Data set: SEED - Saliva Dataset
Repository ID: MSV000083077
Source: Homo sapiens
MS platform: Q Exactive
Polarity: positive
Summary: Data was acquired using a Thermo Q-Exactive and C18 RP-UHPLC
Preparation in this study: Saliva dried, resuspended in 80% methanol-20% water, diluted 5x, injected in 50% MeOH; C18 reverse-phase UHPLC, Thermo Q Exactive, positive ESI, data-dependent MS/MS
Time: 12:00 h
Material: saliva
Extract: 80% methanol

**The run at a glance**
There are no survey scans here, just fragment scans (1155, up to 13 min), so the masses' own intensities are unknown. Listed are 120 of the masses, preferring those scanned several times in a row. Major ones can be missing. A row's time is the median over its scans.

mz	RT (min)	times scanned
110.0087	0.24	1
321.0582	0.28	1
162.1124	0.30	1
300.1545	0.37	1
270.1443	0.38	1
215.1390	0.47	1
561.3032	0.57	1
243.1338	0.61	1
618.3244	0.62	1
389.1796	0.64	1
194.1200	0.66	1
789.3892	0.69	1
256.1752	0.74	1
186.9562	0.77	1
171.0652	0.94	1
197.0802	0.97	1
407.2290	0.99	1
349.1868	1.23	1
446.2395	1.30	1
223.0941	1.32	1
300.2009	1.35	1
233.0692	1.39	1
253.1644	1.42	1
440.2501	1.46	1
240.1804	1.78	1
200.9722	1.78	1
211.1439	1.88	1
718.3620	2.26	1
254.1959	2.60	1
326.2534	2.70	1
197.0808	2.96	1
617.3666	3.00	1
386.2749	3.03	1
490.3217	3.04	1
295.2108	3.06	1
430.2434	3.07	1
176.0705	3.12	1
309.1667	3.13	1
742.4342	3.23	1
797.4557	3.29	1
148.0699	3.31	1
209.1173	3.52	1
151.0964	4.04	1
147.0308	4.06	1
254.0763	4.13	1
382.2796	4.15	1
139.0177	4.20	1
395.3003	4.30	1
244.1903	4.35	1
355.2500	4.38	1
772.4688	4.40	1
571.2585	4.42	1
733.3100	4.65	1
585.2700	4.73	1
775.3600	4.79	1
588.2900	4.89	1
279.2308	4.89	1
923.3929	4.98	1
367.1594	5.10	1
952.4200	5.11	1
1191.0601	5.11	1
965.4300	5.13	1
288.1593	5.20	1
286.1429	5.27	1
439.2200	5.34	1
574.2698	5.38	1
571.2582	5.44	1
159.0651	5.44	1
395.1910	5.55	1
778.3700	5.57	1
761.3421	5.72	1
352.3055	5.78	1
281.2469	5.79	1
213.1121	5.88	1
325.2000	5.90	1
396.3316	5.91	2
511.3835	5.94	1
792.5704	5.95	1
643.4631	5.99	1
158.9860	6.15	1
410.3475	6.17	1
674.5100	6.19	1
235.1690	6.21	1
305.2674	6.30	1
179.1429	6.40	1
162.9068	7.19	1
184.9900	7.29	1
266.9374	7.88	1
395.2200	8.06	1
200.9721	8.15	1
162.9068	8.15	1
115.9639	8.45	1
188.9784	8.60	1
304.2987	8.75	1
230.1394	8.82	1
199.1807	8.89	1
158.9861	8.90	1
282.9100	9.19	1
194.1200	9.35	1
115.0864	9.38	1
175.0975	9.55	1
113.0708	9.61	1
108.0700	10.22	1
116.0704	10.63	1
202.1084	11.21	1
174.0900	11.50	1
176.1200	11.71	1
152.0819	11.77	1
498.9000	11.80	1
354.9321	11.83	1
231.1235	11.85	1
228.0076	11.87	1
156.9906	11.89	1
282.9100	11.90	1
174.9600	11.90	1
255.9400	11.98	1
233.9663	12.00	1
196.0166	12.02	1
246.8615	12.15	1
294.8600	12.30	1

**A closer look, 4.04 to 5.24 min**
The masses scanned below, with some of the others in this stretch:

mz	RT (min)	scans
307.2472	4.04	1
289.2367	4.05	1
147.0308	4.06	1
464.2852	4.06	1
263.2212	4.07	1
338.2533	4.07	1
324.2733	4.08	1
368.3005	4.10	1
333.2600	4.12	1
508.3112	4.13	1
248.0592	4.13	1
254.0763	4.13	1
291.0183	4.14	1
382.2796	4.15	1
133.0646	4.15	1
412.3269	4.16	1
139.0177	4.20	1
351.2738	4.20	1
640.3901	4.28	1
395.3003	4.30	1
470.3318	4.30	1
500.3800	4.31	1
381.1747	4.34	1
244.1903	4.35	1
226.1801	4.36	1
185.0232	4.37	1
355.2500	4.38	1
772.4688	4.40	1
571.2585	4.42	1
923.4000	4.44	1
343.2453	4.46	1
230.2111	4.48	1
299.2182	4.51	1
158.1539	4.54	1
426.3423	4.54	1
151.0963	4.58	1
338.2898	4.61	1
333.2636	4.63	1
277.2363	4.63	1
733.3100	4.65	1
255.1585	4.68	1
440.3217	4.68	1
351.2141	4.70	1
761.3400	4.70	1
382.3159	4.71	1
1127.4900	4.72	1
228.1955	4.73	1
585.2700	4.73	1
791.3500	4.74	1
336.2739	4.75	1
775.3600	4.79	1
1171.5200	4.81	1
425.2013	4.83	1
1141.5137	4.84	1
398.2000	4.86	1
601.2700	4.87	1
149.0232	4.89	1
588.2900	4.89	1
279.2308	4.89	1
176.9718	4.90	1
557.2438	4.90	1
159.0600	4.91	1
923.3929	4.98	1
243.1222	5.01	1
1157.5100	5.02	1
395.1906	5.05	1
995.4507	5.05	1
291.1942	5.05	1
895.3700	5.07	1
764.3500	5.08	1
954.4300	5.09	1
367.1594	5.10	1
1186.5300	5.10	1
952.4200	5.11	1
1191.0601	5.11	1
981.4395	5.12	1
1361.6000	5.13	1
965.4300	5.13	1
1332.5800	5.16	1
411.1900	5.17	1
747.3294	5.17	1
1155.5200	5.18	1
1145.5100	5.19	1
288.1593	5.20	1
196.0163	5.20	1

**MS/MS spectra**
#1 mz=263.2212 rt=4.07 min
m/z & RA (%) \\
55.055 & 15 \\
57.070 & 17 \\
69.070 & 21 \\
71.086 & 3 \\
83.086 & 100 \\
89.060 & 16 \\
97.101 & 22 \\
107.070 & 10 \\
Ion C14H31O4+, likely [M+H]+ of C14H30O4; structure open. Estimated probability 0.96.
Peak assignments:
- 55.055 C4H7+
- 57.070 C4H9+
- 69.070 C5H9+
- 83.086 C6H11+
- 97.101 C7H13+
- 107.070 C4H11O3+
Chance of each structure for C14H30O4 [M+H]+:
- 1-[2-(2-hydroxyethoxy)ethoxy]decan-2-ol, CCCCCCCCC(O)COCCOCCO (0.08)
- OCCCCCCCCCCOCCOCCO (in silico) (0.07)
- none of these (0.85)

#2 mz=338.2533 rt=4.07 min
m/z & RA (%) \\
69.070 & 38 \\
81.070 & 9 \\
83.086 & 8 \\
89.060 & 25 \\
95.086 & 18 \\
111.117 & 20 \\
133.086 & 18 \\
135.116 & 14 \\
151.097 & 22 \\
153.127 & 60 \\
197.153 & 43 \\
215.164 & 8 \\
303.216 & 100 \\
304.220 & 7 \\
Ion C16H36NO6+, likely [M+NH4]+ of C16H32O6; structure open. Estimated probability 0.99.
Peak assignments:
- 69.070 C5H9+
- 81.070 C6H9+
- 83.086 C6H11+
- 89.060 C4H9O2+
- 95.086 C7H11+
- 111.117 C8H15+
- 133.086 C6H13O3+
- 135.116 C10H15+
- 151.097 C6H15O4+
- 153.127 C10H17O+
- 303.216 C16H31O5+ (H2O + NH3 lost)

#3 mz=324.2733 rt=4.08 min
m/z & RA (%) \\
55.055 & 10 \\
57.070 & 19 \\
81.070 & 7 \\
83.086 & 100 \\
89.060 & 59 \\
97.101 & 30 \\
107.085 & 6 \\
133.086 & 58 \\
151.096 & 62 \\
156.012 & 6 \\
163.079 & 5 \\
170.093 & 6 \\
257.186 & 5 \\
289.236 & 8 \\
Ion C16H38NO5+, likely [M+NH4]+ of C16H34O5; structure open. Estimated probability 0.97.
Peak assignments:
- 55.055 C4H7+
- 57.070 C4H9+
- 81.070 C6H9+
- 83.086 C6H11+
- 89.060 C4H9O2+
- 97.101 C7H13+
- 107.085 C8H11+
- 133.086 C6H13O3+
- 151.096 C6H15O4+
Chance of each structure for C16H34O5 [M+NH4]+:
- 10-[2-[2-(2-hydroxyethoxy)ethoxy]ethoxy]decan-1-ol, OCCCCCCCCCCOCCOCCOCCO (in silico) (0.15)
- 1-[2-[2-(2-hydroxyethoxy)ethoxy]ethoxy]decan-2-ol, CCCCCCCCC(O)COCCOCCOCCO (0.05)
- none of these (0.80)

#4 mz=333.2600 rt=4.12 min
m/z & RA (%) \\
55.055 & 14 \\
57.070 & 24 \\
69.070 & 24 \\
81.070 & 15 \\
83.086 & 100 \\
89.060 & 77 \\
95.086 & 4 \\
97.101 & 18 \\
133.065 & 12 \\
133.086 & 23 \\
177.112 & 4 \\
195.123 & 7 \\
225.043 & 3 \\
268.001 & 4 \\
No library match. Formula: undetermined. Low-mass fragments fit 133.086 C6H13O3+, 97.101 C7H13+, 89.060 C4H9O2+, 83.086 C6H11+, 81.070 C6H9+, 69.070 C5H9+, 57.070 C4H9+, 55.055 C4H7+.

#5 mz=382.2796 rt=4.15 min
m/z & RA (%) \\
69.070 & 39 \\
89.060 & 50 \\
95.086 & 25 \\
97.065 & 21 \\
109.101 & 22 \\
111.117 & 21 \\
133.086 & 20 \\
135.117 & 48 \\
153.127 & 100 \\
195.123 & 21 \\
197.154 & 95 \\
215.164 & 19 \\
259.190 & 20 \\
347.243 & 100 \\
Tentatively O=C(CCCCCCCCCO)OCCOCCOCCOCCO or a related isomer (C18H36O7, [M+NH4]+). Estimated probability 0.51.
Peak assignments:
- 69.070 C5H9+
- 89.060 C4H9O2+
- 95.086 C7H11+
- 97.065 C6H9O+
- 109.101 C8H13+
- 111.117 C8H15+
- 133.086 C6H13O3+
- 135.117 C10H15+
- 153.127 C10H17O+
- 195.123 C8H19O5+
- 197.154 C12H21O2+
- 347.243 C18H35O6+ (H2O + NH3 lost)
Chance of each structure for C18H36O7 [M+NH4]+:
- O=C(CCCCCCCCCO)OCCOCCOCCOCCO (0.37)
- none of these (0.63)

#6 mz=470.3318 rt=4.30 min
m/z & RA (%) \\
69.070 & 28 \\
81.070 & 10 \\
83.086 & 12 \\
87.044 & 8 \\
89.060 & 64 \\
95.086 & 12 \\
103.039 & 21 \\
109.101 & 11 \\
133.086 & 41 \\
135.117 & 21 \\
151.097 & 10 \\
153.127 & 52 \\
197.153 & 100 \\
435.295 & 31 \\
Ion C22H48NO9+, likely [M+NH4]+ of C22H44O9; structure open. This scan alone may not settle the call. Estimated probability 0.87.
Peak assignments:
- 69.070 C5H9+
- 81.070 C6H9+
- 83.086 C6H11+
- 87.044 C4H7O2+
- 89.060 C4H9O2+
- 95.086 C7H11+
- 103.039 C4H7O3+
- 109.101 C8H13+
- 133.086 C6H13O3+
- 135.117 C10H15+
- 151.097 C6H15O4+
- 153.127 C10H17O+
- 197.153 C12H21O2+
- 435.295 C22H43O8+ (H2O + NH3 lost)
Chance of each structure for C22H44O9 [M+NH4]+:
- O=C(CCCCCCCCCO)OCCOCCOCCOCCOCCOCCO (in silico) (0.10)
- none of these (0.90)

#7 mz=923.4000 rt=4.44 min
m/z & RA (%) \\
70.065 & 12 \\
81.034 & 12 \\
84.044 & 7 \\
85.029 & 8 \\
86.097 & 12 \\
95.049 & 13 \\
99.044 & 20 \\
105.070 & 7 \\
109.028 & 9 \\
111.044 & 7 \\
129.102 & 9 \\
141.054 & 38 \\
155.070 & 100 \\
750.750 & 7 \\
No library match. Formula: undetermined. Low-mass fragments fit 155.070 C8H11O3+, 141.054 C7H9O3+, 129.102 C6H13N2O+, 111.044 C6H7O2+, 109.028 C6H5O2+, 105.070 C8H9+, 99.044 C5H7O2+, 95.049 C6H7O+, 86.097 C5H12N+, 85.029 C4H5O2+, 84.044 C4H6NO+, 81.034 C5H5O+, 70.065 C4H8N+.

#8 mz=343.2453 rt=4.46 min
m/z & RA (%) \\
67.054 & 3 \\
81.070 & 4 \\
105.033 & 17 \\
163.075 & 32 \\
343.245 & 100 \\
Ion formula C17H36NaO5+; adduct and structure open. Another ion of the same compound would help confirm this.

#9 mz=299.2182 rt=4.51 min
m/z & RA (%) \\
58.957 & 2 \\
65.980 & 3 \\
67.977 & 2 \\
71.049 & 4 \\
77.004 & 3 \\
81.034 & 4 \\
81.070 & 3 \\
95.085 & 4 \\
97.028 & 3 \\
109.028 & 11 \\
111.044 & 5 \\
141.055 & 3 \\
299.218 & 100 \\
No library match. Formula: undetermined. Low-mass fragments fit 95.085 C7H11+, 81.070 C6H9+, 81.034 C5H5O+, 71.049 C4H7O+.

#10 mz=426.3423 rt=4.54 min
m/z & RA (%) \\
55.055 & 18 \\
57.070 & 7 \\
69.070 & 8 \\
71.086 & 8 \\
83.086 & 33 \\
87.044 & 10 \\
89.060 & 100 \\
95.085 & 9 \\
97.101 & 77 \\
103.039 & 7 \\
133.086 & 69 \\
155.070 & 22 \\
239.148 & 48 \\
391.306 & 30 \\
Ion C21H48NO7+, likely [M+NH4]+ of C21H44O7; structure open. Estimated probability 0.97. Likely class: Organooxygen compounds.
Peak assignments:
- 55.055 C4H7+
- 57.070 C4H9+
- 69.070 C5H9+
- 71.086 C5H11+
- 83.086 C6H11+
- 87.044 C4H7O2+
- 89.060 C4H9O2+
- 95.085 C7H11+
- 97.101 C7H13+
- 103.039 C4H7O3+
- 133.086 C6H13O3+
- 155.070 C8H11O3+
- 239.148 C10H23O6+
- 391.306 C21H43O6+ (H2O + NH3 lost)
Chance of each structure for C21H44O7 [M+NH4]+:
- CCCCCCCCCC(O)COCCOCCOCCOCCOCCO (0.14)
- OCCCCCCCCCCCOCCOCCOCCOCCOCCO (in silico) (0.09)
- none of these (0.77)

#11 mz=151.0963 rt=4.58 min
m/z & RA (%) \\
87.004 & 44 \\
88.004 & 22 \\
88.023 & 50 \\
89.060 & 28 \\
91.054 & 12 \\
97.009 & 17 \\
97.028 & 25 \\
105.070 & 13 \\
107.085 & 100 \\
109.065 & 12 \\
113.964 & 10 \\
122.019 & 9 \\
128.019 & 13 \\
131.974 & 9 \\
Tentative composition C6H15O4+. Much of the strong signal is not assigned to this ion.

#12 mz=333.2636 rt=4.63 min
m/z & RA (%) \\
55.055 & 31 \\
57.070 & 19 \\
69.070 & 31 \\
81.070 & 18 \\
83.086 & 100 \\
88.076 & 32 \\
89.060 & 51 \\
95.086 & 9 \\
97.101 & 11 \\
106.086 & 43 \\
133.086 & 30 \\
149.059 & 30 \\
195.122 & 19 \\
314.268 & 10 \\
Ion C18H37O5+, likely [M+H]+ of C18H36O5; structure open. Estimated probability 0.87.
Peak assignments:
- 55.055 C4H7+
- 57.070 C4H9+
- 69.070 C5H9+
- 81.070 C6H9+
- 83.086 C6H11+
- 95.086 C7H11+
- 97.101 C7H13+
- 195.122 C8H19O5+
Chance of each structure for C18H36O5 [M+H]+:
- C=CCCCCCCCCOCCOCCOCCOCCO (in silico) (0.10)
- none of these (0.90)

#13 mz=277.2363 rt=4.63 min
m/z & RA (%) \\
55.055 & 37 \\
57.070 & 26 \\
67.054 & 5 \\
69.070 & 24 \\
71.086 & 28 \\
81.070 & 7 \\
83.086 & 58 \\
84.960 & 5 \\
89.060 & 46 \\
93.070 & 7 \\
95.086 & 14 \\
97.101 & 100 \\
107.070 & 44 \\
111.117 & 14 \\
Tentative composition C15H33O4+. Estimated probability 0.51.
Peak assignments:
- 55.055 C4H7+
- 57.070 C4H9+
- 67.054 C5H7+
- 69.070 C5H9+
- 71.086 C5H11+
- 81.070 C6H9+
- 83.086 C6H11+
- 93.070 C7H9+
- 95.086 C7H11+
- 97.101 C7H13+
- 107.070 C4H11O3+
- 111.117 C8H15+

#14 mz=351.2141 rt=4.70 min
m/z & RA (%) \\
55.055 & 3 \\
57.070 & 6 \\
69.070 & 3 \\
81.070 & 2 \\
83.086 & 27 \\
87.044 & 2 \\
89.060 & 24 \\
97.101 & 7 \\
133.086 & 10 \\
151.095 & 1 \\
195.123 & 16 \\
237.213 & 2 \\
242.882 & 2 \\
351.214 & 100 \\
Ion C18H32NaO5+, likely [M+Na]+ of C18H32O5; structure open. Another ion of the same compound would help confirm this. Estimated probability 0.75.
Peak assignments:
- 55.055 C4H7+
- 57.070 C4H9+
- 69.070 C5H9+
- 81.070 C6H9+
- 83.086 C6H11+
- 87.044 C4H7O2+
- 97.101 C7H13+
- 195.123 C8H19O5+
- 351.214 C18H32NaO5+ (precursor)

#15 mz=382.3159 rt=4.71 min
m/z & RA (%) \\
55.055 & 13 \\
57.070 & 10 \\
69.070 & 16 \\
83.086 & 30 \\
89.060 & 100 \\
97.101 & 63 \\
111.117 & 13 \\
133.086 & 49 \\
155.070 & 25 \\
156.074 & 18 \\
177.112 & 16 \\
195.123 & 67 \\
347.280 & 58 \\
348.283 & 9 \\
Ion C19H44NO6+, likely [M+NH4]+ of C19H40O6; structure open. Estimated probability 0.96.
Peak assignments:
- 55.055 C4H7+
- 57.070 C4H9+
- 69.070 C5H9+
- 83.086 C6H11+
- 89.060 C4H9O2+
- 97.101 C7H13+
- 111.117 C8H15+
- 133.086 C6H13O3+
- 155.070 C8H11O3+
- 177.112 C8H17O4+
- 195.123 C8H19O5+
- 347.280 C19H39O5+ (H2O + NH3 lost)
Chance of each structure for C19H40O6 [M+NH4]+:
- CCCCCCCCCC(O)COCCOCCOCCOCCO (0.14)
- OCCCCCCCCCCCOCCOCCOCCOCCO (in silico) (0.04)
- none of these (0.82)

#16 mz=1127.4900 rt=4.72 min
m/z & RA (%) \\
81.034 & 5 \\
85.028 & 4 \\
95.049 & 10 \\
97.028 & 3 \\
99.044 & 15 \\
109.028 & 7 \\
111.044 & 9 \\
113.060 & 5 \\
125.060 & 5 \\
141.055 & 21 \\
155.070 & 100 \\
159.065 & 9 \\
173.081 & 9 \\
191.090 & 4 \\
Tentatively Demethyl chromomycin A4, COC(C(=O)C(O)C(C)O)C1Cc2cc3cc(OC4CC(OC5CC(O)C(OC)C(C)O5)C(OC(C)=O)C(C)O4)c(C)c(O)c3c(O)c2C(=O)C1OC1CC(OC2CC(OC3CC(C)(O)C(O)C(C)O3)C(O)C(C)O2)C(O)CO1 or a related isomer (C54H78O25, [M+H]+). Estimated probability 0.51.
Peak assignments:
- 81.034 C5H5O+
- 85.028 C4H5O2+
- 95.049 C6H7O+
- 99.044 C5H7O2+
- 109.028 C6H5O2+
- 111.044 C6H7O2+
- 113.060 C6H9O2+
- 125.060 C7H9O2+
- 141.055 C7H9O3+
- 155.070 C8H11O3+
- 159.065 C7H11O4+
- 173.081 C8H13O4+

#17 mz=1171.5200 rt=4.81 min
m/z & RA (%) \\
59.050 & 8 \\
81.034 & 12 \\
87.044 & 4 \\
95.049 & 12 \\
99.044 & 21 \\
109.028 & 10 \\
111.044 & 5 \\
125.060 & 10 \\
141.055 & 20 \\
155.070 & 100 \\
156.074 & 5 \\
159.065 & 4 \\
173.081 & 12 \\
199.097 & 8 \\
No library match. Formula: undetermined. Low-mass fragments fit 155.070 C8H11O3+, 141.055 C7H9O3+, 125.060 C7H9O2+, 111.044 C6H7O2+, 109.028 C6H5O2+, 99.044 C5H7O2+, 95.049 C6H7O+, 81.034 C5H5O+, 59.050 C3H7O+.

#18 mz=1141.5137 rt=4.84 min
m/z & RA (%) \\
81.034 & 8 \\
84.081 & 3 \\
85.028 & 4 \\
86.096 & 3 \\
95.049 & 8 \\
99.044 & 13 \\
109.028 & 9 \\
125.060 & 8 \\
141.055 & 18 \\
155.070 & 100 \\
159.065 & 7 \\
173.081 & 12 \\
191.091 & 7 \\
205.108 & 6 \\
Tentative composition C48H85O30+. Another ion of the same compound would help confirm this. Estimated probability 0.77.
Peak assignments:
- 81.034 C5H5O+
- 95.049 C6H7O+
- 99.044 C5H7O2+
- 109.028 C6H5O2+
- 125.060 C7H9O2+
- 141.055 C7H9O3+
- 155.070 C8H11O3+
- 159.065 C7H11O4+
- 173.081 C8H13O4+
- 191.091 C8H15O5+
- 205.108 C9H17O5+

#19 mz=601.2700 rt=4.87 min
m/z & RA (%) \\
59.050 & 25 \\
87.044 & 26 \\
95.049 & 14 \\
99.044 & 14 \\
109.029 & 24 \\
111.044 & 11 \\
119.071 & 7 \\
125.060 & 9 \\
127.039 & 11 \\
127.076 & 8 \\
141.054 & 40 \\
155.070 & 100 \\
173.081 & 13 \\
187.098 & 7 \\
Tentative composition C25H45O16+. Estimated probability 0.64.
Peak assignments:
- 59.050 C3H7O+
- 87.044 C4H7O2+
- 95.049 C6H7O+
- 99.044 C5H7O2+
- 109.029 C6H5O2+
- 111.044 C6H7O2+
- 119.071 C5H11O3+
- 125.060 C7H9O2+
- 127.039 C6H7O3+
- 127.076 C7H11O2+
- 141.054 C7H9O3+
- 155.070 C8H11O3+
- 173.081 C8H13O4+

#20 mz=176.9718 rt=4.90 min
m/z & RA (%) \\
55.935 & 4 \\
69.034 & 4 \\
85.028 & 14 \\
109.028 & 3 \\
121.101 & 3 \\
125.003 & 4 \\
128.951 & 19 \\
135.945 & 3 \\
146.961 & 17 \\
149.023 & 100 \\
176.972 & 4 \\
Likely inorganic or metal-containing ion. This scan alone may not settle the call. Estimated probability 0.78.

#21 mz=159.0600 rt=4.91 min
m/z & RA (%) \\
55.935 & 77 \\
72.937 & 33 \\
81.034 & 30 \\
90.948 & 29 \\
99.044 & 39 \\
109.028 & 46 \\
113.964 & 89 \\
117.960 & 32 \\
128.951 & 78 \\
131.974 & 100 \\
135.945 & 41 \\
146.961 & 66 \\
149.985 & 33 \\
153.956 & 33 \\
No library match. Formula: undetermined. Low-mass fragments fit 81.034 C5H5O+.

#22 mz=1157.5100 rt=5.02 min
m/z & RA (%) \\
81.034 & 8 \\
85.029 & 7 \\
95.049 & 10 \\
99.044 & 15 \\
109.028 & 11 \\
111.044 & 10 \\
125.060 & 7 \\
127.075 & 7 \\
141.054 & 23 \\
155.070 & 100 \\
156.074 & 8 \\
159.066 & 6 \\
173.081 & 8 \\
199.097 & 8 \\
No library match. Formula: undetermined. Low-mass fragments fit 173.081 C8H13O4+, 159.066 C7H11O4+, 155.070 C8H11O3+, 141.054 C7H9O3+, 127.075 C7H11O2+, 125.060 C7H9O2+, 111.044 C6H7O2+, 109.028 C6H5O2+, 99.044 C5H7O2+, 95.049 C6H7O+, 85.029 C4H5O2+, 81.034 C5H5O+.

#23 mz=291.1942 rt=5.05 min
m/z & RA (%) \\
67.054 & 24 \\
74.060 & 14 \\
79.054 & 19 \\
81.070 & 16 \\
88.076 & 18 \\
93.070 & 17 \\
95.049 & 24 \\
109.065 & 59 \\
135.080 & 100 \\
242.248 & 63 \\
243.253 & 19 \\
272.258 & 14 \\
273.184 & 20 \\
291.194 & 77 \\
Ion C18H27O3+, likely [M+H]+ of C18H26O3; structure open. Estimated probability 0.81.
Peak assignments:
- 67.054 C5H7+
- 79.054 C6H7+
- 81.070 C6H9+
- 93.070 C7H9+
- 95.049 C6H7O+
- 109.065 C7H9O+
- 135.080 C9H11O+
- 273.184 C18H25O2+ (H2O lost)
- 291.194 C18H27O3+ (precursor)
Chance of each structure for C18H26O3 [M+H]+:
- CCC(=O)OC1c2c(C)coc2CC2CCCC(C)C21C (0.07)
- CCC(=O)OC1CCC2Cc3occ(C)c3CC2(C)C1C (in silico) (0.03)
- none of these (0.90)

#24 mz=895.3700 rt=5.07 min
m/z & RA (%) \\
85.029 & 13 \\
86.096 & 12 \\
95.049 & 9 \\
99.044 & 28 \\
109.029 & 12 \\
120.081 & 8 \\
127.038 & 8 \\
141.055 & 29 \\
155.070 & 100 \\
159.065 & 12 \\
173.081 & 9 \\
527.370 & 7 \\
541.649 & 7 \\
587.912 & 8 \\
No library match. Formula: undetermined. Low-mass fragments fit 155.070 C8H11O3+, 141.055 C7H9O3+, 120.081 C8H10N+, 109.029 C6H5O2+, 99.044 C5H7O2+, 95.049 C6H7O+, 86.096 C5H12N+, 85.029 C4H5O2+.

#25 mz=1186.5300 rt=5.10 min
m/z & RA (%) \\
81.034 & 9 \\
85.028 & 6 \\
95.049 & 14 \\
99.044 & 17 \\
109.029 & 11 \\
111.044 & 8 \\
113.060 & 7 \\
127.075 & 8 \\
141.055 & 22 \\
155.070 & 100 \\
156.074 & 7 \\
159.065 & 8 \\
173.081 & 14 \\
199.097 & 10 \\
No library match. Formula: undetermined. Low-mass fragments fit 173.081 C8H13O4+, 159.065 C7H11O4+, 155.070 C8H11O3+, 141.055 C7H9O3+, 127.075 C7H11O2+, 113.060 C6H9O2+, 111.044 C6H7O2+, 109.029 C6H5O2+, 99.044 C5H7O2+, 95.049 C6H7O+, 85.028 C4H5O2+, 81.034 C5H5O+.

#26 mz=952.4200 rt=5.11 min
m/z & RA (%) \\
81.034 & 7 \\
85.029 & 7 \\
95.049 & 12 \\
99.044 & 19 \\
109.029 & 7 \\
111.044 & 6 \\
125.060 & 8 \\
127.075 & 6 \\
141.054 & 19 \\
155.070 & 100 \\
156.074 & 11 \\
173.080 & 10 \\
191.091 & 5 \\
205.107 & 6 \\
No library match. Formula: undetermined. Low-mass fragments fit 155.070 C8H11O3+, 141.054 C7H9O3+, 127.075 C7H11O2+, 125.060 C7H9O2+, 111.044 C6H7O2+, 109.029 C6H5O2+, 99.044 C5H7O2+, 95.049 C6H7O+, 85.029 C4H5O2+, 81.034 C5H5O+.

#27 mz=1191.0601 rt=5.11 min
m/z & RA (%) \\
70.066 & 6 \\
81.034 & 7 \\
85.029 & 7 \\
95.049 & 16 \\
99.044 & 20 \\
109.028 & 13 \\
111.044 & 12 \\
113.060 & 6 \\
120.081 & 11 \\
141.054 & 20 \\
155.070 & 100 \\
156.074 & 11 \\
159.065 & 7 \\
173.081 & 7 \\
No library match. Formula: undetermined. Low-mass fragments fit 173.081 C8H13O4+, 155.070 C8H11O3+, 141.054 C7H9O3+, 120.081 C8H10N+, 113.060 C6H9O2+, 111.044 C6H7O2+, 109.028 C6H5O2+, 99.044 C5H7O2+, 95.049 C6H7O+, 85.029 C4H5O2+, 81.034 C5H5O+, 70.066 C4H8N+.

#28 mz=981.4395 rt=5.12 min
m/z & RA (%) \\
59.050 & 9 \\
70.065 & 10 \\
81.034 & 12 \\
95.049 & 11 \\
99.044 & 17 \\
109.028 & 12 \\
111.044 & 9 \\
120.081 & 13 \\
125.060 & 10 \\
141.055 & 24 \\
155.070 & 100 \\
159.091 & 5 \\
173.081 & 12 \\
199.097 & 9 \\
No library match. Formula: undetermined. Low-mass fragments fit 155.070 C8H11O3+, 141.055 C7H9O3+, 125.060 C7H9O2+, 120.081 C8H10N+, 111.044 C6H7O2+, 109.028 C6H5O2+, 99.044 C5H7O2+, 95.049 C6H7O+, 81.034 C5H5O+, 70.065 C4H8N+, 59.050 C3H7O+.

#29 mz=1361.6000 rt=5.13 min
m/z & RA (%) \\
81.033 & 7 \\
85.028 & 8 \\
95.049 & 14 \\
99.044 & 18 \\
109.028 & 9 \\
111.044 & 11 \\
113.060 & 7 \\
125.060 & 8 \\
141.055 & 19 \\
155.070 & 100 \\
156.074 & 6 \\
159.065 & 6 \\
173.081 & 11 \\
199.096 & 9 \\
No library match. Formula: undetermined. Low-mass fragments fit 173.081 C8H13O4+, 155.070 C8H11O3+, 141.055 C7H9O3+, 125.060 C7H9O2+, 113.060 C6H9O2+, 111.044 C6H7O2+, 109.028 C6H5O2+, 99.044 C5H7O2+, 95.049 C6H7O+, 85.028 C4H5O2+, 81.033 C5H5O+.

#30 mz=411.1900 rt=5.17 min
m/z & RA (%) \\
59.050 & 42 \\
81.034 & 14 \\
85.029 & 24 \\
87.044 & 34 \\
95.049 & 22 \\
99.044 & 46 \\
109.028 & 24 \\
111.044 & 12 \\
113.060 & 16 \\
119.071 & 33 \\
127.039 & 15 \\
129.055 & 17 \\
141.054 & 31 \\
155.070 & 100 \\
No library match. Tentative formulas, best first: C23H27N2O5+, score 0.11. Low-mass fragments fit 155.070 C8H11O3+, 129.055 C6H9O3+, 127.039 C6H7O3+, 119.071 C5H11O3+, 113.060 C6H9O2+, 111.044 C6H7O2+, 109.028 C6H5O2+, 99.044 C5H7O2+, 95.049 C6H7O+, 87.044 C4H7O2+, 85.029 C4H5O2+, 81.034 C5H5O+, 59.050 C3H7O+.

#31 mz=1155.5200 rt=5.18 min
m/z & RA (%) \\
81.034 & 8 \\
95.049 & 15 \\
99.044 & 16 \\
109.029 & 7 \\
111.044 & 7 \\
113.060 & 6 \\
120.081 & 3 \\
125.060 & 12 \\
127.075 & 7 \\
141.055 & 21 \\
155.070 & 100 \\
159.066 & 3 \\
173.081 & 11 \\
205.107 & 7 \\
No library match. Formula: undetermined. Low-mass fragments fit 173.081 C8H13O4+, 155.070 C8H11O3+, 141.055 C7H9O3+, 127.075 C7H11O2+, 125.060 C7H9O2+, 113.060 C6H9O2+, 111.044 C6H7O2+, 109.029 C6H5O2+, 99.044 C5H7O2+, 95.049 C6H7O+, 81.034 C5H5O+.

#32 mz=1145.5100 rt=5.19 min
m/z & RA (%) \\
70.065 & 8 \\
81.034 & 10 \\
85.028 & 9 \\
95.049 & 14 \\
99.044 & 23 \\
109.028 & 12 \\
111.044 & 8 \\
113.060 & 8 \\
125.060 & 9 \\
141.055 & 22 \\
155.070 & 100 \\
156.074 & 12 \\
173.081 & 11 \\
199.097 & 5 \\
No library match. Formula: undetermined. Low-mass fragments fit 155.070 C8H11O3+, 141.055 C7H9O3+, 125.060 C7H9O2+, 113.060 C6H9O2+, 111.044 C6H7O2+, 109.028 C6H5O2+, 99.044 C5H7O2+, 95.049 C6H7O+, 85.028 C4H5O2+, 81.034 C5H5O+, 70.065 C4H8N+.

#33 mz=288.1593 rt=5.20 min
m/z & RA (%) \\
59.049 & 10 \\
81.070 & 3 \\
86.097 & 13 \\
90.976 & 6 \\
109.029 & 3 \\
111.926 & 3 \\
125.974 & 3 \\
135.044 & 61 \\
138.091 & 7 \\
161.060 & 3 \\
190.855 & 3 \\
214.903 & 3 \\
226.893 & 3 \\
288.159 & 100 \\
Likely Piperanine, O=C(C=CCCc1ccc2c(c1)OCO2)N1CCCCC1 (C17H21NO3, [M+H]+). Estimated probability 0.79. Likely class: Benzodioxoles.
Peak assignments:
- 59.049 C3H7O+
- 81.070 C6H9+
- 86.097 C5H12N+
- 109.029 C6H5O2+
- 135.044 C8H7O2+ methylenedioxybenzyl or methoxybenzoyl
- 138.091 C8H12NO+
- 161.060 C10H9O2+
- 288.159 C17H22NO3+ (precursor)
Chance of each structure for C17H21NO3 [M+H]+:
- Piperanine, O=C(C=CCCc1ccc2c(c1)OCO2)N1CCCCC1 (0.79)
- none of these (0.21)

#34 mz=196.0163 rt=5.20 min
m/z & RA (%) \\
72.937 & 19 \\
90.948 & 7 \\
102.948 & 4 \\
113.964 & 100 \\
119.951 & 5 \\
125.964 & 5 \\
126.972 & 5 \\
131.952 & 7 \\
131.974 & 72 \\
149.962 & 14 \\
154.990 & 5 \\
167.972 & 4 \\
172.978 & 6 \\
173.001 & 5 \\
Likely inorganic or metal-containing ion. Estimated probability 0.80.

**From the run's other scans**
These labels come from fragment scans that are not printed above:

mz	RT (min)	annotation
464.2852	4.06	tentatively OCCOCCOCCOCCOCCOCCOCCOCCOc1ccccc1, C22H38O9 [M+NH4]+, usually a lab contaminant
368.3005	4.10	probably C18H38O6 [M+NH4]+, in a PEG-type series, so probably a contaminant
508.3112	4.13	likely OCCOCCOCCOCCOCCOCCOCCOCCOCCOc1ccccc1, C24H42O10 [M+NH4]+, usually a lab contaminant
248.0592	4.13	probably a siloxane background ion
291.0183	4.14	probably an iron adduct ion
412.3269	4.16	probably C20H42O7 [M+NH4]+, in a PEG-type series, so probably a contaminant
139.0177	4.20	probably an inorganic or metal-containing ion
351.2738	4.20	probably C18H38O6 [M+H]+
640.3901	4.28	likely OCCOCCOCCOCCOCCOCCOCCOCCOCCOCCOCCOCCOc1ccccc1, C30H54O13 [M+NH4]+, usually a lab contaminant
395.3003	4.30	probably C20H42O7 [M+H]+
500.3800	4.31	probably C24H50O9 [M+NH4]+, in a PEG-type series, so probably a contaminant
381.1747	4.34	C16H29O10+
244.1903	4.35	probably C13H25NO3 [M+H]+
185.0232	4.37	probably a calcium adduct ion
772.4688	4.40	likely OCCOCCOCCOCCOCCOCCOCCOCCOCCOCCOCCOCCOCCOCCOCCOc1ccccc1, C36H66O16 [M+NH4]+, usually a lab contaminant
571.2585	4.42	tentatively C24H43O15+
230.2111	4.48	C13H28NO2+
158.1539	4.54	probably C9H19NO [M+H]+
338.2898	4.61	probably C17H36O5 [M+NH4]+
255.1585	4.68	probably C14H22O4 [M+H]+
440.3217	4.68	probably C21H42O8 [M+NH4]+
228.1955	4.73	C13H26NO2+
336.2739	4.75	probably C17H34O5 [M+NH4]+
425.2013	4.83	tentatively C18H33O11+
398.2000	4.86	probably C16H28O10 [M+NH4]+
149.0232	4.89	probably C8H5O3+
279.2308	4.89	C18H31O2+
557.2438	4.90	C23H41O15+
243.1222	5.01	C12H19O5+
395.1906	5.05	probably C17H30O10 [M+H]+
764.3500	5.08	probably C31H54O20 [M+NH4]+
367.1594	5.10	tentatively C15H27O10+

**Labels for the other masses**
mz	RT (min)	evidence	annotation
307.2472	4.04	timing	probably [M+H]+ of the molecule that gives 324.2733 (C16H34O5), in a PEG-type series, so probably a contaminant
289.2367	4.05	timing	probably [M+H-H2O]+ of the molecule that gives 324.2733 (C16H34O5), in a PEG-type series, so probably a contaminant
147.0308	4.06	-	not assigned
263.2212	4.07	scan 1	probably C14H30O4 [M+H]+
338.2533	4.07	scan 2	probably C16H32O6 [M+NH4]+
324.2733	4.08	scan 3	probably C16H34O5 [M+NH4]+, in a PEG-type series, so probably a contaminant
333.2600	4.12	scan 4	not assigned
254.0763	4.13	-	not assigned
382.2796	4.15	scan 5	tentatively O=C(CCCCCCCCCO)OCCOCCOCCOCCO or an isomer, C18H36O7 [M+NH4]+, usually a lab contaminant
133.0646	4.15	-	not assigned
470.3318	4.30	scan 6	probably C22H44O9 [M+NH4]+
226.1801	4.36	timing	probably [M+H-H2O]+ of the molecule that gives 244.1903 (C13H25NO3)
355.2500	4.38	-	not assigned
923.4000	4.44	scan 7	not assigned
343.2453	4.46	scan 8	probably C17H36NaO5+
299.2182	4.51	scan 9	not assigned
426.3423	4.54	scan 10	probably C21H44O7 [M+NH4]+
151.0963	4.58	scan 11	tentatively C6H15O4+ (the spectrum may be mixed)
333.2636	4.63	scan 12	probably C18H36O5 [M+H]+
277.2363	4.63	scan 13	tentatively C15H33O4+
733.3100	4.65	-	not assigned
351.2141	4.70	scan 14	probably C18H32O5 [M+Na]+
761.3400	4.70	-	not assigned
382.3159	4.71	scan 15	probably C19H40O6 [M+NH4]+
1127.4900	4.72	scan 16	tentatively Demethyl chromomycin A4 or an isomer, C54H78O25 [M+H]+
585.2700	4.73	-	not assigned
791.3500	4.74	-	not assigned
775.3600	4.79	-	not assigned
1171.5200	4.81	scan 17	not assigned
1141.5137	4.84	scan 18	tentatively C48H85O30+
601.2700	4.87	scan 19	tentatively C25H45O16+
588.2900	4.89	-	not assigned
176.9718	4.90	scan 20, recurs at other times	probably an inorganic or metal-containing ion (perhaps background, or a peak's tail)
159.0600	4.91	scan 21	not assigned
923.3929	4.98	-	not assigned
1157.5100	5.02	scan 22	not assigned
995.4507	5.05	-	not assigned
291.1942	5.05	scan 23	probably C18H26O3 [M+H]+
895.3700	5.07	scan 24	not assigned
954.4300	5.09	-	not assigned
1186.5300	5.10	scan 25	not assigned
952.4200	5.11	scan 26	not assigned
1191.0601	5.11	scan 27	not assigned
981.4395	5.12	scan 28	not assigned
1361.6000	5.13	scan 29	not assigned
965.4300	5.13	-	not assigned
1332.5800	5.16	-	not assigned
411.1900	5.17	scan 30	not assigned
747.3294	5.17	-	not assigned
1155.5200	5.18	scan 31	not assigned
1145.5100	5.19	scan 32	not assigned
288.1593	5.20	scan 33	likely Piperanine, C17H21NO3 [M+H]+
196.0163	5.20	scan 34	probably an inorganic or metal-containing ion

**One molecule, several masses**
- At 4.08 min, 3 masses probably come from one molecule, C16H34O5, in a PEG-type series, so probably a contaminant: 324.2733 [M+NH4]+, 307.2472 [M+H]+ and 289.2367 [M+H-H2O]+.
- At 4.35 min, 2 masses probably come from one molecule, C13H25NO3: 244.1903 [M+H]+ and 226.1801 [M+H-H2O]+.